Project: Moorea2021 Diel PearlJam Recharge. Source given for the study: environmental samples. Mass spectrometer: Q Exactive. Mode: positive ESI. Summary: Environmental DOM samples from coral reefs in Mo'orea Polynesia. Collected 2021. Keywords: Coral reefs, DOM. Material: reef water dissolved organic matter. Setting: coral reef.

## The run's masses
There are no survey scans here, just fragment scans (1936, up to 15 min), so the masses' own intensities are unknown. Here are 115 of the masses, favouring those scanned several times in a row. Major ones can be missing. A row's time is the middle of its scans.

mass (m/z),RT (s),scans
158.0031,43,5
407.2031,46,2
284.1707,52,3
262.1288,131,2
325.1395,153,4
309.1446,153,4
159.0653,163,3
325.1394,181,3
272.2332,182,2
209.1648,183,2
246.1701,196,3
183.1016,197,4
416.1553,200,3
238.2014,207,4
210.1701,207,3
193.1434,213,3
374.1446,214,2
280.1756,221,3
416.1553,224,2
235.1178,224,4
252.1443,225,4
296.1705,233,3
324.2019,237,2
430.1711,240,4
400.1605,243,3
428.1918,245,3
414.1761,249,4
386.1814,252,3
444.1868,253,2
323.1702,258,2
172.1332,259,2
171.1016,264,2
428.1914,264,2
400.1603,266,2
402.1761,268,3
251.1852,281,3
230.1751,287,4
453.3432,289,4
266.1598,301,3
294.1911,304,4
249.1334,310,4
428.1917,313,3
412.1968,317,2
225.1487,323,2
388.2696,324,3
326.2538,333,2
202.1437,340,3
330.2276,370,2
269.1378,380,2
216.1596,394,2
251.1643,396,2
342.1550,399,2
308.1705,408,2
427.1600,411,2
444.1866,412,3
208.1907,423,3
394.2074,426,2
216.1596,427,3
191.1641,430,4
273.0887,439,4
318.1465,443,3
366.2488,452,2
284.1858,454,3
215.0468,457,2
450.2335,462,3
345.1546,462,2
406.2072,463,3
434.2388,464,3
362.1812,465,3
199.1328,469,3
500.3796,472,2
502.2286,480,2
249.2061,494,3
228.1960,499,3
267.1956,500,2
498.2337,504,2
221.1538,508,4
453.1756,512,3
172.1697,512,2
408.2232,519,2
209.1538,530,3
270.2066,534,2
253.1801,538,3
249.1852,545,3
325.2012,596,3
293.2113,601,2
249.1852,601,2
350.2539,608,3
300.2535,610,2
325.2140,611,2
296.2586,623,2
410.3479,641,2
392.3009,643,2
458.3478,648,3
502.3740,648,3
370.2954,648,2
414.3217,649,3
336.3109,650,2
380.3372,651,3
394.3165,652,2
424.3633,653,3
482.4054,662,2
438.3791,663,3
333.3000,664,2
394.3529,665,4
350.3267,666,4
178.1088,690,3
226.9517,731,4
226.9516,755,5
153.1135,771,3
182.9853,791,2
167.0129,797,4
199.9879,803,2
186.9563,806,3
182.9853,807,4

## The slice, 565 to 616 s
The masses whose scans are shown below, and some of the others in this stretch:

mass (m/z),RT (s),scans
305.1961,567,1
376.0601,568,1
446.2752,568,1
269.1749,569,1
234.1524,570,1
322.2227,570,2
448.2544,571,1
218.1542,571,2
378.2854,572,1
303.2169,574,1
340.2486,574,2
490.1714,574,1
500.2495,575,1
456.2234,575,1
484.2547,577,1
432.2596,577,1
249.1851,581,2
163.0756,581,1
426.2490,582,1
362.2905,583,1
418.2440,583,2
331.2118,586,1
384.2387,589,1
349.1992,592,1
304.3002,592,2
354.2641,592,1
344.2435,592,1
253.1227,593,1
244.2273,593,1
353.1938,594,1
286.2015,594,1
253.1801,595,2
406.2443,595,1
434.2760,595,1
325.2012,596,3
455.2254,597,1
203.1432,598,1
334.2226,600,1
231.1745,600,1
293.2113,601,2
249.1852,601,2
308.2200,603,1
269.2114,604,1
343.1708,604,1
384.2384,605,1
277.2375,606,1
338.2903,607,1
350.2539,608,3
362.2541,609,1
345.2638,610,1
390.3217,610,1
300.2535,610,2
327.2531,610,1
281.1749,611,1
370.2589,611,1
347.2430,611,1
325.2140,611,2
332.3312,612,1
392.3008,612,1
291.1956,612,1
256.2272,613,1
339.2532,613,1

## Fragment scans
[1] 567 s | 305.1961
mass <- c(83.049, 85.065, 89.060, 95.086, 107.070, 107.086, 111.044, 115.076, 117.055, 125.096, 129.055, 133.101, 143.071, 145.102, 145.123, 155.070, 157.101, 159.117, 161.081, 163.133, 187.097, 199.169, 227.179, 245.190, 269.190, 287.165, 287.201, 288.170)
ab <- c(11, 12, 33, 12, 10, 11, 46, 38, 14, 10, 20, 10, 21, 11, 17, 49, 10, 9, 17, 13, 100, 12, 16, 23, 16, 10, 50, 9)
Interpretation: C15H29O6+; most likely C15H28O6 as [M+H]+. No structure assigned.
Peaks:
  83.049: C5H7O+
  85.065: C5H9O+
  89.060: C4H9O2+
  95.086: C7H11+
  107.070: C4H11O3+
  107.086: C8H11+
  111.044: C6H7O2+
  115.076: C6H11O2+
  117.055: C5H9O3+
  125.096: C8H13O+
  129.055: C6H9O3+
  133.101: C10H13+
  143.071: C7H11O3+
  145.102: C11H13+
  145.123: C8H17O2+
  155.070: C8H11O3+
  157.101: C12H13+
  159.117: C12H15+
  161.081: C7H13O4+
  163.133: C8H19O3+
  187.097: C9H15O4+
  199.169: C12H23O2+

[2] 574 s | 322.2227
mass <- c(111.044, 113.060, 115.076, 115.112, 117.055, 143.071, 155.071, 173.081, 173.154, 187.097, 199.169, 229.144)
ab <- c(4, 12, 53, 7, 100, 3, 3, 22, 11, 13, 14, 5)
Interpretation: Appears at about the same time as scan 1, and the two masses fit one molecule, C15H28O6, as [M+H]+ there and [M+NH4]+ here. The ion is then C15H32NO6+.
Peaks:
  113.060: C6H9O2+
  115.076: C6H11O2+
  115.112: C7H15O+
  117.055: C5H9O3+
  173.081: C8H13O4+
  173.154: C10H21O2+
  199.169: C12H23O2+
  229.144: C12H21O4+

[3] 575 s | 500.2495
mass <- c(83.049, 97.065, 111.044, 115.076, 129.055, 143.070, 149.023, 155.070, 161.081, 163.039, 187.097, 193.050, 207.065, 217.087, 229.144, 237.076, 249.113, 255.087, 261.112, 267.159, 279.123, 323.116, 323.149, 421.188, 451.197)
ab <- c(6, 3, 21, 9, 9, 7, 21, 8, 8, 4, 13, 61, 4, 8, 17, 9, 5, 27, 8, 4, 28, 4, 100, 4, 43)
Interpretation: C24H38NO10+; most likely C24H34O10 as [M+NH4]+. No structure assigned.
Peaks:
  83.049: C5H7O+
  111.044: C6H7O2+
  115.076: C6H11O2+
  129.055: C6H9O3+
  143.070: C7H11O3+
  149.023: C8H5O3+
  155.070: C8H11O3+
  161.081: C7H13O4+
  163.039: C9H7O3+
  187.097: C9H15O4+
  193.050: C10H9O4+
  217.087: C13H13O3+
  229.144: C12H21O4+
  237.076: C12H13O5+
  249.113: C14H17O4+
  255.087: C12H15O6+
  261.112: C15H17O4+
  279.123: C15H19O5+
  323.149: C17H23O6+
  451.197: C23H31O9+

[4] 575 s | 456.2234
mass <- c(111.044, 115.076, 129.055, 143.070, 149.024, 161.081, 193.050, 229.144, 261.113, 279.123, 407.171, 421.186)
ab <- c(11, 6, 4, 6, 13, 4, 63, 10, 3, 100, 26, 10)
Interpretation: C22H34NO9+; most likely C22H30O9 as [M+NH4]+. No structure assigned.
Peaks:
  111.044: C6H7O2+
  115.076: C6H11O2+
  129.055: C6H9O3+
  143.070: C7H11O3+
  149.024: C8H5O3+
  161.081: C7H13O4+
  193.050: C10H9O4+
  229.144: C12H21O4+
  279.123: C15H19O5+
  407.171: C21H27O8+
  421.186: C22H29O8+ (loss of H2O + NH3)

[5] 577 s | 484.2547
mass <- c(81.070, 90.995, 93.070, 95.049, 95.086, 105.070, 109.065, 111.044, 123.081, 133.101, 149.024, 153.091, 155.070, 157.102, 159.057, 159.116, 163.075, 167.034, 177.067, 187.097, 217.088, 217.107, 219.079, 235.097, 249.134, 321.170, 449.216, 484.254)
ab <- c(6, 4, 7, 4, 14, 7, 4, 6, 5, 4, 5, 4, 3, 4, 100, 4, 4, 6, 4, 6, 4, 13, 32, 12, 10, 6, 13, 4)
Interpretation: The ion is C24H38NO9+. A better scan would help confirm this. Some main peaks are unassigned, so the spectrum may be mixed.

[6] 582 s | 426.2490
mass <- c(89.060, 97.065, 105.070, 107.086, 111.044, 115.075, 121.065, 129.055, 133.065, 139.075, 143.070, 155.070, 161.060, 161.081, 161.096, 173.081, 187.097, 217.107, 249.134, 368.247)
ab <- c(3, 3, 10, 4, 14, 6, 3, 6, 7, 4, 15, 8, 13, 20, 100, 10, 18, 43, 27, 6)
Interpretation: C22H36NO7+; most likely C22H32O7 as [M+NH4]+. No structure assigned.
Peaks:
  105.070: C8H9+
  111.044: C6H7O2+
  115.075: C6H11O2+
  129.055: C6H9O3+
  133.065: C9H9O+
  143.070: C7H11O3+
  155.070: C8H11O3+
  161.060: C10H9O2+
  161.081: C7H13O4+
  161.096: C11H13O+
  173.081: C8H13O4+
  187.097: C9H15O4+
  217.107: C10H17O5+
  249.134: C11H21O6+

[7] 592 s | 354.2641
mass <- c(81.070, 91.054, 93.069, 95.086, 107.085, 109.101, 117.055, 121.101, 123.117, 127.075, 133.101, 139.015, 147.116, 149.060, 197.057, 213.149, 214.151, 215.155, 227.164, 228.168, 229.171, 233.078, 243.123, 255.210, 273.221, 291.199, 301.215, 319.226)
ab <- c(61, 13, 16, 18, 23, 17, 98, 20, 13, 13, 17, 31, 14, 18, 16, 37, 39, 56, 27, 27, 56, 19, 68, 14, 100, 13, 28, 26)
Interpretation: C20H36NO4+; most likely C20H32O4 as [M+NH4]+. No structure assigned.
Peaks:
  81.070: C6H9+
  91.054: C7H7+
  93.069: C7H9+
  95.086: C7H11+
  107.085: C8H11+
  109.101: C8H13+
  117.055: C5H9O3+
  121.101: C9H13+
  123.117: C9H15+
  127.075: C7H11O2+
  133.101: C10H13+
  147.116: C11H15+
  149.060: C9H9O2+
  213.149: C12H21O3+
  227.164: C13H23O3+
  273.221: C19H29O+
  319.226: C20H31O3+ (loss of H2O + NH3)

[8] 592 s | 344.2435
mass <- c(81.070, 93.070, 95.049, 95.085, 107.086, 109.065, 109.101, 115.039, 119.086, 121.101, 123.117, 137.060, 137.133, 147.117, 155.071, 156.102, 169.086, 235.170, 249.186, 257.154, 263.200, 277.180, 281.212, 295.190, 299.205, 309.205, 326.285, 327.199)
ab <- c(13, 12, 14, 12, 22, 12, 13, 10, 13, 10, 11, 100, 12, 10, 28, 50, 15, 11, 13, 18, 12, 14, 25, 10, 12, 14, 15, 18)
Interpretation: The ion is C18H34NO5+.
Peaks:
  81.070: C6H9+
  93.070: C7H9+
  95.049: C6H7O+
  95.085: C7H11+
  107.086: C8H11+
  109.065: C7H9O+
  109.101: C8H13+
  115.039: C5H7O3+
  119.086: C9H11+
  121.101: C9H13+
  123.117: C9H15+
  137.060: C8H9O2+
  137.133: C10H17+
  147.117: C11H15+
  155.071: C8H11O3+
  156.102: C8H14NO2+
  169.086: C9H13O3+
  235.170: C15H23O2+
  249.186: C16H25O2+
  263.200: C17H27O2+
  277.180: C17H25O3+
  281.212: C17H29O3+ (loss of CH5NO2)
  295.190: C17H27O4+

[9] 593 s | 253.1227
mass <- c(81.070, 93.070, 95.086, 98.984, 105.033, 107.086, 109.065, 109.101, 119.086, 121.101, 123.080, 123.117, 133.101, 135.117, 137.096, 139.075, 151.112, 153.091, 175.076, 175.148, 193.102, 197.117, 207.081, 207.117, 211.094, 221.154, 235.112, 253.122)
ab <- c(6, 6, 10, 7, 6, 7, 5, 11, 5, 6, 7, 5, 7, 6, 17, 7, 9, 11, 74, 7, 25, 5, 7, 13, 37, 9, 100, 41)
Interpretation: The ion is C17H17O2+.
Peaks:
  81.070: C6H9+
  93.070: C7H9+
  95.086: C7H11+
  105.033: C7H5O+
  107.086: C8H11+
  109.065: C7H9O+
  119.086: C9H11+
  121.101: C9H13+
  123.080: C8H11O+
  133.101: C10H13+
  137.096: C9H13O+
  139.075: C8H11O2+
  153.091: C9H13O2+
  175.076: C11H11O2+ (loss of C6H6)
  193.102: C15H13+ (loss of C2H4O2)
  207.081: C15H11O+ (loss of C2H6O)
  207.117: C16H15+ (loss of CH2O2)
  235.112: C17H15O+ (loss of H2O)
  253.122: C17H17O2+ (precursor)

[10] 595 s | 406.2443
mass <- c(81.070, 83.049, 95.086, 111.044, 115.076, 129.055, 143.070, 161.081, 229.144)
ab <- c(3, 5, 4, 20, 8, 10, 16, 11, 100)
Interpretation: C19H36NO8+; most likely C19H32O8 as [M+NH4]+. No structure assigned.
Peaks:
  83.049: C5H7O+
  111.044: C6H7O2+
  115.076: C6H11O2+
  129.055: C6H9O3+
  143.070: C7H11O3+
  161.081: C7H13O4+
  229.144: C12H21O4+

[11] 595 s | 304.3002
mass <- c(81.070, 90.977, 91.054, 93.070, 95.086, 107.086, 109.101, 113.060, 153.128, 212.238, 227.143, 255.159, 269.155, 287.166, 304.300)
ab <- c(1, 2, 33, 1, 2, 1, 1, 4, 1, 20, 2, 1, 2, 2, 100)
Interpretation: Benzododecinium, CCCCCCCCCCCC[N+](C)(C)Cc1ccccc1 or a close isomer (C21H38N, [M]+).
Peaks:
  91.054: C7H7+
  95.086: C7H11+
  107.086: C8H11+
  212.238: C14H30N+ (loss of C7H8)
  304.300: C21H38N+ (precursor)

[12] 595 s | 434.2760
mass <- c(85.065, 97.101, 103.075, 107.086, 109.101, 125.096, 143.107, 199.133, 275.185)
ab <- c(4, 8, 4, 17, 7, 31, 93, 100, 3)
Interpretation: C21H40NO8+; most likely C21H36O8 as [M+NH4]+. No structure assigned.
Peaks:
  85.065: C5H9O+
  97.101: C7H13+
  103.075: C5H11O2+
  107.086: C8H11+
  109.101: C8H13+
  125.096: C8H13O+
  143.107: C8H15O2+
  199.133: C11H19O3+

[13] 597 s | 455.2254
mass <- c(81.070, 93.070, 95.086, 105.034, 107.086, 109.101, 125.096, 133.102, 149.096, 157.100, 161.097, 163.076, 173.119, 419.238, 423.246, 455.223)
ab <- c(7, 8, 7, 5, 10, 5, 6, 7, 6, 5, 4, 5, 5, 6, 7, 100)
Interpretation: C21H36NaO9+; most likely C21H36O9 as [M+Na]+. No structure assigned. Likely class: Carboxylic acids and derivatives. This ion alone may not settle the call.
Peaks:
  81.070: C6H9+
  93.070: C7H9+
  95.086: C7H11+
  105.034: C7H5O+
  107.086: C8H11+
  109.101: C8H13+
  125.096: C8H13O+
  133.102: C10H13+
  149.096: C10H13O+
  157.100: C12H13+
  161.097: C11H13O+
  163.076: C10H11O2+
  455.223: C21H36NaO9+ (precursor)

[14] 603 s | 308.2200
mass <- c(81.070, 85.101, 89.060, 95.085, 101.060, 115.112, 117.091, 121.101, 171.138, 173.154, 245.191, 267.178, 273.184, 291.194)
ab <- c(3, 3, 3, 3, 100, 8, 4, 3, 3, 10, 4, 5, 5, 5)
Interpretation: The ion is C16H31NNaO3+. This ion alone may not settle the call.
Peaks:
  101.060: C5H9O2+
  115.112: C7H15O+
  173.154: C10H21O2+
  291.194: C16H28NaO3+ (loss of NH3)

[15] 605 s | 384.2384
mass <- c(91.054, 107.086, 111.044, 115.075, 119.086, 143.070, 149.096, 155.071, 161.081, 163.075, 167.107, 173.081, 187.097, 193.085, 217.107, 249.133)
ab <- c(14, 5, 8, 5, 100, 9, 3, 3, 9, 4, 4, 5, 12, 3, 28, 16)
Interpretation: C20H34NO6+; most likely C20H30O6 as [M+NH4]+. No structure assigned.
Peaks:
  91.054: C7H7+
  107.086: C8H11+
  111.044: C6H7O2+
  115.075: C6H11O2+
  119.086: C9H11+
  143.070: C7H11O3+
  161.081: C7H13O4+
  173.081: C8H13O4+
  187.097: C9H15O4+
  217.107: C10H17O5+
  249.133: C11H21O6+

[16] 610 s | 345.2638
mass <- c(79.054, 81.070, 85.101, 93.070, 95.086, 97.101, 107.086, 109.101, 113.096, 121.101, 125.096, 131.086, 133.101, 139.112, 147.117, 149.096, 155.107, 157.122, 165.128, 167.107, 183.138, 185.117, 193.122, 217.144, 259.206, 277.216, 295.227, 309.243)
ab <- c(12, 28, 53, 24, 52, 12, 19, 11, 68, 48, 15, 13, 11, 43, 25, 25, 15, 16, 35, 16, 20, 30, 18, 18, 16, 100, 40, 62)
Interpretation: A weak lead: FA 18:1;O3 methyl ester, C19H36O5, [M+H]+.
Peaks:
  79.054: C6H7+
  81.070: C6H9+
  85.101: C6H13+
  93.070: C7H9+
  95.086: C7H11+
  97.101: C7H13+
  107.086: C8H11+
  109.101: C8H13+
  113.096: C7H13O+
  121.101: C9H13+
  125.096: C8H13O+
  131.086: C10H11+
  133.101: C10H13+
  139.112: C9H15O+
  147.117: C11H15+
  149.096: C10H13O+
  155.107: C9H15O2+
  157.122: C9H17O2+
  165.128: C11H17O+
  167.107: C10H15O2+
  183.138: C11H19O2+
  185.117: C10H17O3+
  217.144: C11H21O4+
  259.206: C18H27O+
  277.216: C18H29O2+
  295.227: C18H31O3+
  309.243: C19H33O3+ (loss of 2 H2O)

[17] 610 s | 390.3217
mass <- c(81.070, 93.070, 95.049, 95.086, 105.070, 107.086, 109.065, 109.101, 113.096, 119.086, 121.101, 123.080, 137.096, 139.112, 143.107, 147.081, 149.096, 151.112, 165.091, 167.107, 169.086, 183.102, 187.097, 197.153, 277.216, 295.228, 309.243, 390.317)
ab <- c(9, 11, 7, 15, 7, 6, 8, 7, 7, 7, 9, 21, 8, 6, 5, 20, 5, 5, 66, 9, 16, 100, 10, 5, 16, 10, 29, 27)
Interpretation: C21H44NO5+; most likely C21H40O5 as [M+NH4]+. No structure assigned. A better scan would help confirm this.
Peaks:
  81.070: C6H9+
  93.070: C7H9+
  95.049: C6H7O+
  95.086: C7H11+
  105.070: C8H9+
  107.086: C8H11+
  109.065: C7H9O+
  109.101: C8H13+
  113.096: C7H13O+
  119.086: C9H11+
  121.101: C9H13+
  123.080: C8H11O+
  137.096: C9H13O+
  139.112: C9H15O+
  143.107: C8H15O2+
  147.081: C10H11O+
  149.096: C10H13O+
  151.112: C10H15O+
  165.091: C10H13O2+
  167.107: C10H15O2+
  169.086: C9H13O3+
  183.102: C10H15O3+
  187.097: C9H15O4+
  197.153: C12H21O2+
  277.216: C18H29O2+
  295.228: C18H31O3+
  309.243: C19H33O3+
  390.317: C21H44NO5+ (precursor)

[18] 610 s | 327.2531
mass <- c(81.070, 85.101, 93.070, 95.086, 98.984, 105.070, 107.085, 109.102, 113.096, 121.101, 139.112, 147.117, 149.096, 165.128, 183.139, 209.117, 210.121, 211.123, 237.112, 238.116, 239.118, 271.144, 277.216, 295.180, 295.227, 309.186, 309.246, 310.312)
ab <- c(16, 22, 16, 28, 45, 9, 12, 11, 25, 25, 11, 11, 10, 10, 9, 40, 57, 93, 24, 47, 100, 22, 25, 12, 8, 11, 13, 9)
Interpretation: C19H35O4+; most likely C19H34O4 as [M+H]+. No structure assigned. Some main peaks are unassigned, so the spectrum may be mixed.

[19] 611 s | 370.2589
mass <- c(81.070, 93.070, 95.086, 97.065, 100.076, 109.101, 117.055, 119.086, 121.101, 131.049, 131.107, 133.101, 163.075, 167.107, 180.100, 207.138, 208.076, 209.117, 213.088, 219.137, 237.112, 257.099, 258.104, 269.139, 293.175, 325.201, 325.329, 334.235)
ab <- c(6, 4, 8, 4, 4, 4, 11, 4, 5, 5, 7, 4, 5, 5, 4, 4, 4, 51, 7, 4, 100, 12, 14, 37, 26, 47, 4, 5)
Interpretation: Best ion formula, uncertain: C20H36NO5+.
Peaks:
  81.070: C6H9+
  95.086: C7H11+
  117.055: C5H9O3+
  121.101: C9H13+
  131.049: C9H7O+
  131.107: C7H15O2+
  133.101: C10H13+
  163.075: C10H11O2+
  167.107: C10H15O2+
  207.138: C13H19O2+
  209.117: C12H17O3+
  269.139: C14H21O5+
  293.175: C17H25O4+
  325.201: C18H29O5+ (loss of C2H7N)

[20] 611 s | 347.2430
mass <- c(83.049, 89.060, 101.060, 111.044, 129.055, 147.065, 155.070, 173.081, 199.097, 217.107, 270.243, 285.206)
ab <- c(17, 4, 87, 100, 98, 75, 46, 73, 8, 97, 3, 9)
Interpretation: Tentatively 6-O-[2-(2-hydroxyethoxy)ethyl] 1-O-octyl hexanedioate, CCCCCCCCOC(=O)CCCCC(=O)OCCOCCO or a related isomer (C18H34O6, [M+H]+).
Peaks:
  83.049: C5H7O+
  101.060: C5H9O2+
  111.044: C6H7O2+
  129.055: C6H9O3+
  147.065: C6H11O4+
  155.070: C8H11O3+
  173.081: C8H13O4+
  217.107: C10H17O5+
  285.206: C16H29O4+ (loss of C2H6O2)
Candidates for C18H34O6 [M+H]+, with the chance of each:
  6-O-[2-(2-hydroxyethoxy)ethyl] 1-O-octyl hexanedioate, CCCCCCCCOC(=O)CCCCC(=O)OCCOCCO, p=27%
  other, p=73%

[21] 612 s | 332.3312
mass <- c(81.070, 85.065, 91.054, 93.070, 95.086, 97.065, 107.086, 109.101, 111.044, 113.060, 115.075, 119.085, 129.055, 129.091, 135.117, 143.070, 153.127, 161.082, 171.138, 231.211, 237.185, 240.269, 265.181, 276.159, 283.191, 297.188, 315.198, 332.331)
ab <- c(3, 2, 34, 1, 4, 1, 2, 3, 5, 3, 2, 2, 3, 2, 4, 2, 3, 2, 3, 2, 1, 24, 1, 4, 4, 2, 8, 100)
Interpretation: Tentatively Benzyl-dimethyl-tetradecylammonium, CCCCCCCCCCCCCC[N+](C)(C)Cc1ccccc1 or a related isomer (C23H42N, [M]+). Likely class: Benzene and substituted derivatives.
Peaks:
  81.070: C6H9+
  91.054: C7H7+
  95.086: C7H11+
  107.086: C8H11+
  109.101: C8H13+
  119.085: C9H11+
  135.117: C10H15+
  231.211: C17H27+
  240.269: C16H34N+ (loss of C7H8)
  332.331: C23H42N+ (precursor)

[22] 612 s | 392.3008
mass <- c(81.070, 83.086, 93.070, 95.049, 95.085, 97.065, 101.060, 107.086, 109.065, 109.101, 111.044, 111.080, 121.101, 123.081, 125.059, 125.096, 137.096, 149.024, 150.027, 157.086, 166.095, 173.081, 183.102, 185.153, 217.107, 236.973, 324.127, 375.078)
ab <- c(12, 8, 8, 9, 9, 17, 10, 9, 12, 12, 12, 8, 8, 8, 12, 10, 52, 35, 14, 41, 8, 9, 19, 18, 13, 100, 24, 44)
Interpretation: The ion is C20H42NO6+. A better scan would help confirm this.

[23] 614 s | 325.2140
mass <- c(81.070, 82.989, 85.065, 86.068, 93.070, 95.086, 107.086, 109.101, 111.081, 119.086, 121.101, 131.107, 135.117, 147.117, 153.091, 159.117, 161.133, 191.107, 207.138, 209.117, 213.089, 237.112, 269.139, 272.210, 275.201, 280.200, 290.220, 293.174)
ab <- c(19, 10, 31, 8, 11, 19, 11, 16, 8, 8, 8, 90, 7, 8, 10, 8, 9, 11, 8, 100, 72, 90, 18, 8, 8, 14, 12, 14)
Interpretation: Best ion formula, uncertain: C15H34O5P+. A better scan would help confirm this.
Peaks:
  81.070: C6H9+
  82.989: H4O3P+
  85.065: C5H9O+
  93.070: C7H9+
  95.086: C7H11+
  107.086: C8H11+
  109.101: C8H13+
  111.081: C7H11O+
  119.086: C9H11+
  121.101: C9H13+
  131.107: C7H15O2+
  135.117: C10H15+
  147.117: C11H15+
  153.091: C9H13O2+
  159.117: C12H15+
  161.133: C12H17+
  207.138: C13H19O2+
  213.089: C7H18O5P+

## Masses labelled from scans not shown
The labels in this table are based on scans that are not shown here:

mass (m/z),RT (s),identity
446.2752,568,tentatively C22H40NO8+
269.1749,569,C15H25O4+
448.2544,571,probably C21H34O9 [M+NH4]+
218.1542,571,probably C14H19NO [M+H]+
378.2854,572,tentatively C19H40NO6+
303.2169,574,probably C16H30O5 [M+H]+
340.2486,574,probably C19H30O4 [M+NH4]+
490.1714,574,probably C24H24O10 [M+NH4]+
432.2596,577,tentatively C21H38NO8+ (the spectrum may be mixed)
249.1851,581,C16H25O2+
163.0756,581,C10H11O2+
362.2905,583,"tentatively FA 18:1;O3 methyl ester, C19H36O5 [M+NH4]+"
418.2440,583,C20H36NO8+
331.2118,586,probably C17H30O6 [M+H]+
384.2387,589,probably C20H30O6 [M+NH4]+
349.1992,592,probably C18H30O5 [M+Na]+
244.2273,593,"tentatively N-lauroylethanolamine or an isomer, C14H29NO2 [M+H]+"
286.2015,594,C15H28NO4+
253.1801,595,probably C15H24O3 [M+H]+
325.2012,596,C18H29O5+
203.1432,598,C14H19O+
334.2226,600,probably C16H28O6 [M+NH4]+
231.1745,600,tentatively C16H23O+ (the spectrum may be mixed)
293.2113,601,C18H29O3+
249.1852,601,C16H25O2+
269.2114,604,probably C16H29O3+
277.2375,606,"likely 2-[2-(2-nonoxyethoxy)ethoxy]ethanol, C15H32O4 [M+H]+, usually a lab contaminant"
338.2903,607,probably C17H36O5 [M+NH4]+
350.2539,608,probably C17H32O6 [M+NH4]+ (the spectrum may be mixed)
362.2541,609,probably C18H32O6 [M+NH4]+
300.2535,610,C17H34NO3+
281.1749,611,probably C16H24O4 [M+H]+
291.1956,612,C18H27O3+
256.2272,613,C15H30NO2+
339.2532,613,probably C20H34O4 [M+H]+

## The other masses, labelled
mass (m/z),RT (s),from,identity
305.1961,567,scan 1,probably C15H28O6 [M+H]+
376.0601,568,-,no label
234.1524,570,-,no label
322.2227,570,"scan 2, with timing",probably [M+NH4]+ of the molecule that gives 305.1961 (C15H28O6)
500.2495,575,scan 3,probably C24H34O10 [M+NH4]+
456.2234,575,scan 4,probably C22H30O9 [M+NH4]+
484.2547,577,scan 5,probably C24H38NO9+ (the spectrum may be mixed)
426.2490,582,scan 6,probably C22H32O7 [M+NH4]+
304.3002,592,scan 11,"Benzododecinium or an isomer, C21H38N [M]+, usually a lab contaminant"
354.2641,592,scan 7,probably C20H32O4 [M+NH4]+
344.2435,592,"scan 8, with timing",probably [M+NH4]+ of the molecule that gives 349.1992 (C18H30O5)
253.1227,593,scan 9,C17H17O2+
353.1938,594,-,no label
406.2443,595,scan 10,probably C19H32O8 [M+NH4]+
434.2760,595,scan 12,probably C21H36O8 [M+NH4]+
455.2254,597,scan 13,probably C21H36O9 [M+Na]+
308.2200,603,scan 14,probably C16H31NNaO3+
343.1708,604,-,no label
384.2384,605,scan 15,probably C20H30O6 [M+NH4]+
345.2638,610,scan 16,"tentatively FA 18:1;O3 methyl ester, C19H36O5 [M+H]+"
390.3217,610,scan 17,probably C21H40O5 [M+NH4]+
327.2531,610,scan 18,probably C19H34O4 [M+H]+ (the spectrum may be mixed)
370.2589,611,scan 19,tentatively C20H36NO5+
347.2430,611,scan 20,"tentatively 6-O-[2-(2-hydroxyethoxy)ethyl] 1-O-octyl hexanedioate or an isomer, C18H34O6 [M+H]+"
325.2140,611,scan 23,tentatively C15H34O5P+
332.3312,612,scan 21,"tentatively Benzyl-dimethyl-tetradecylammonium or an isomer, C23H42N [M]+, usually a lab contaminant"
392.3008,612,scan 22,probably C20H42NO6+

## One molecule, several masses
- At 567 s, 2 masses probably come from one molecule, C15H28O6: 305.1961 [M+H]+ and 322.2227 [M+NH4]+.
- At 592 s, 2 masses probably come from one molecule, C18H30O5: 349.1992 [M+Na]+ and 344.2435 [M+NH4]+.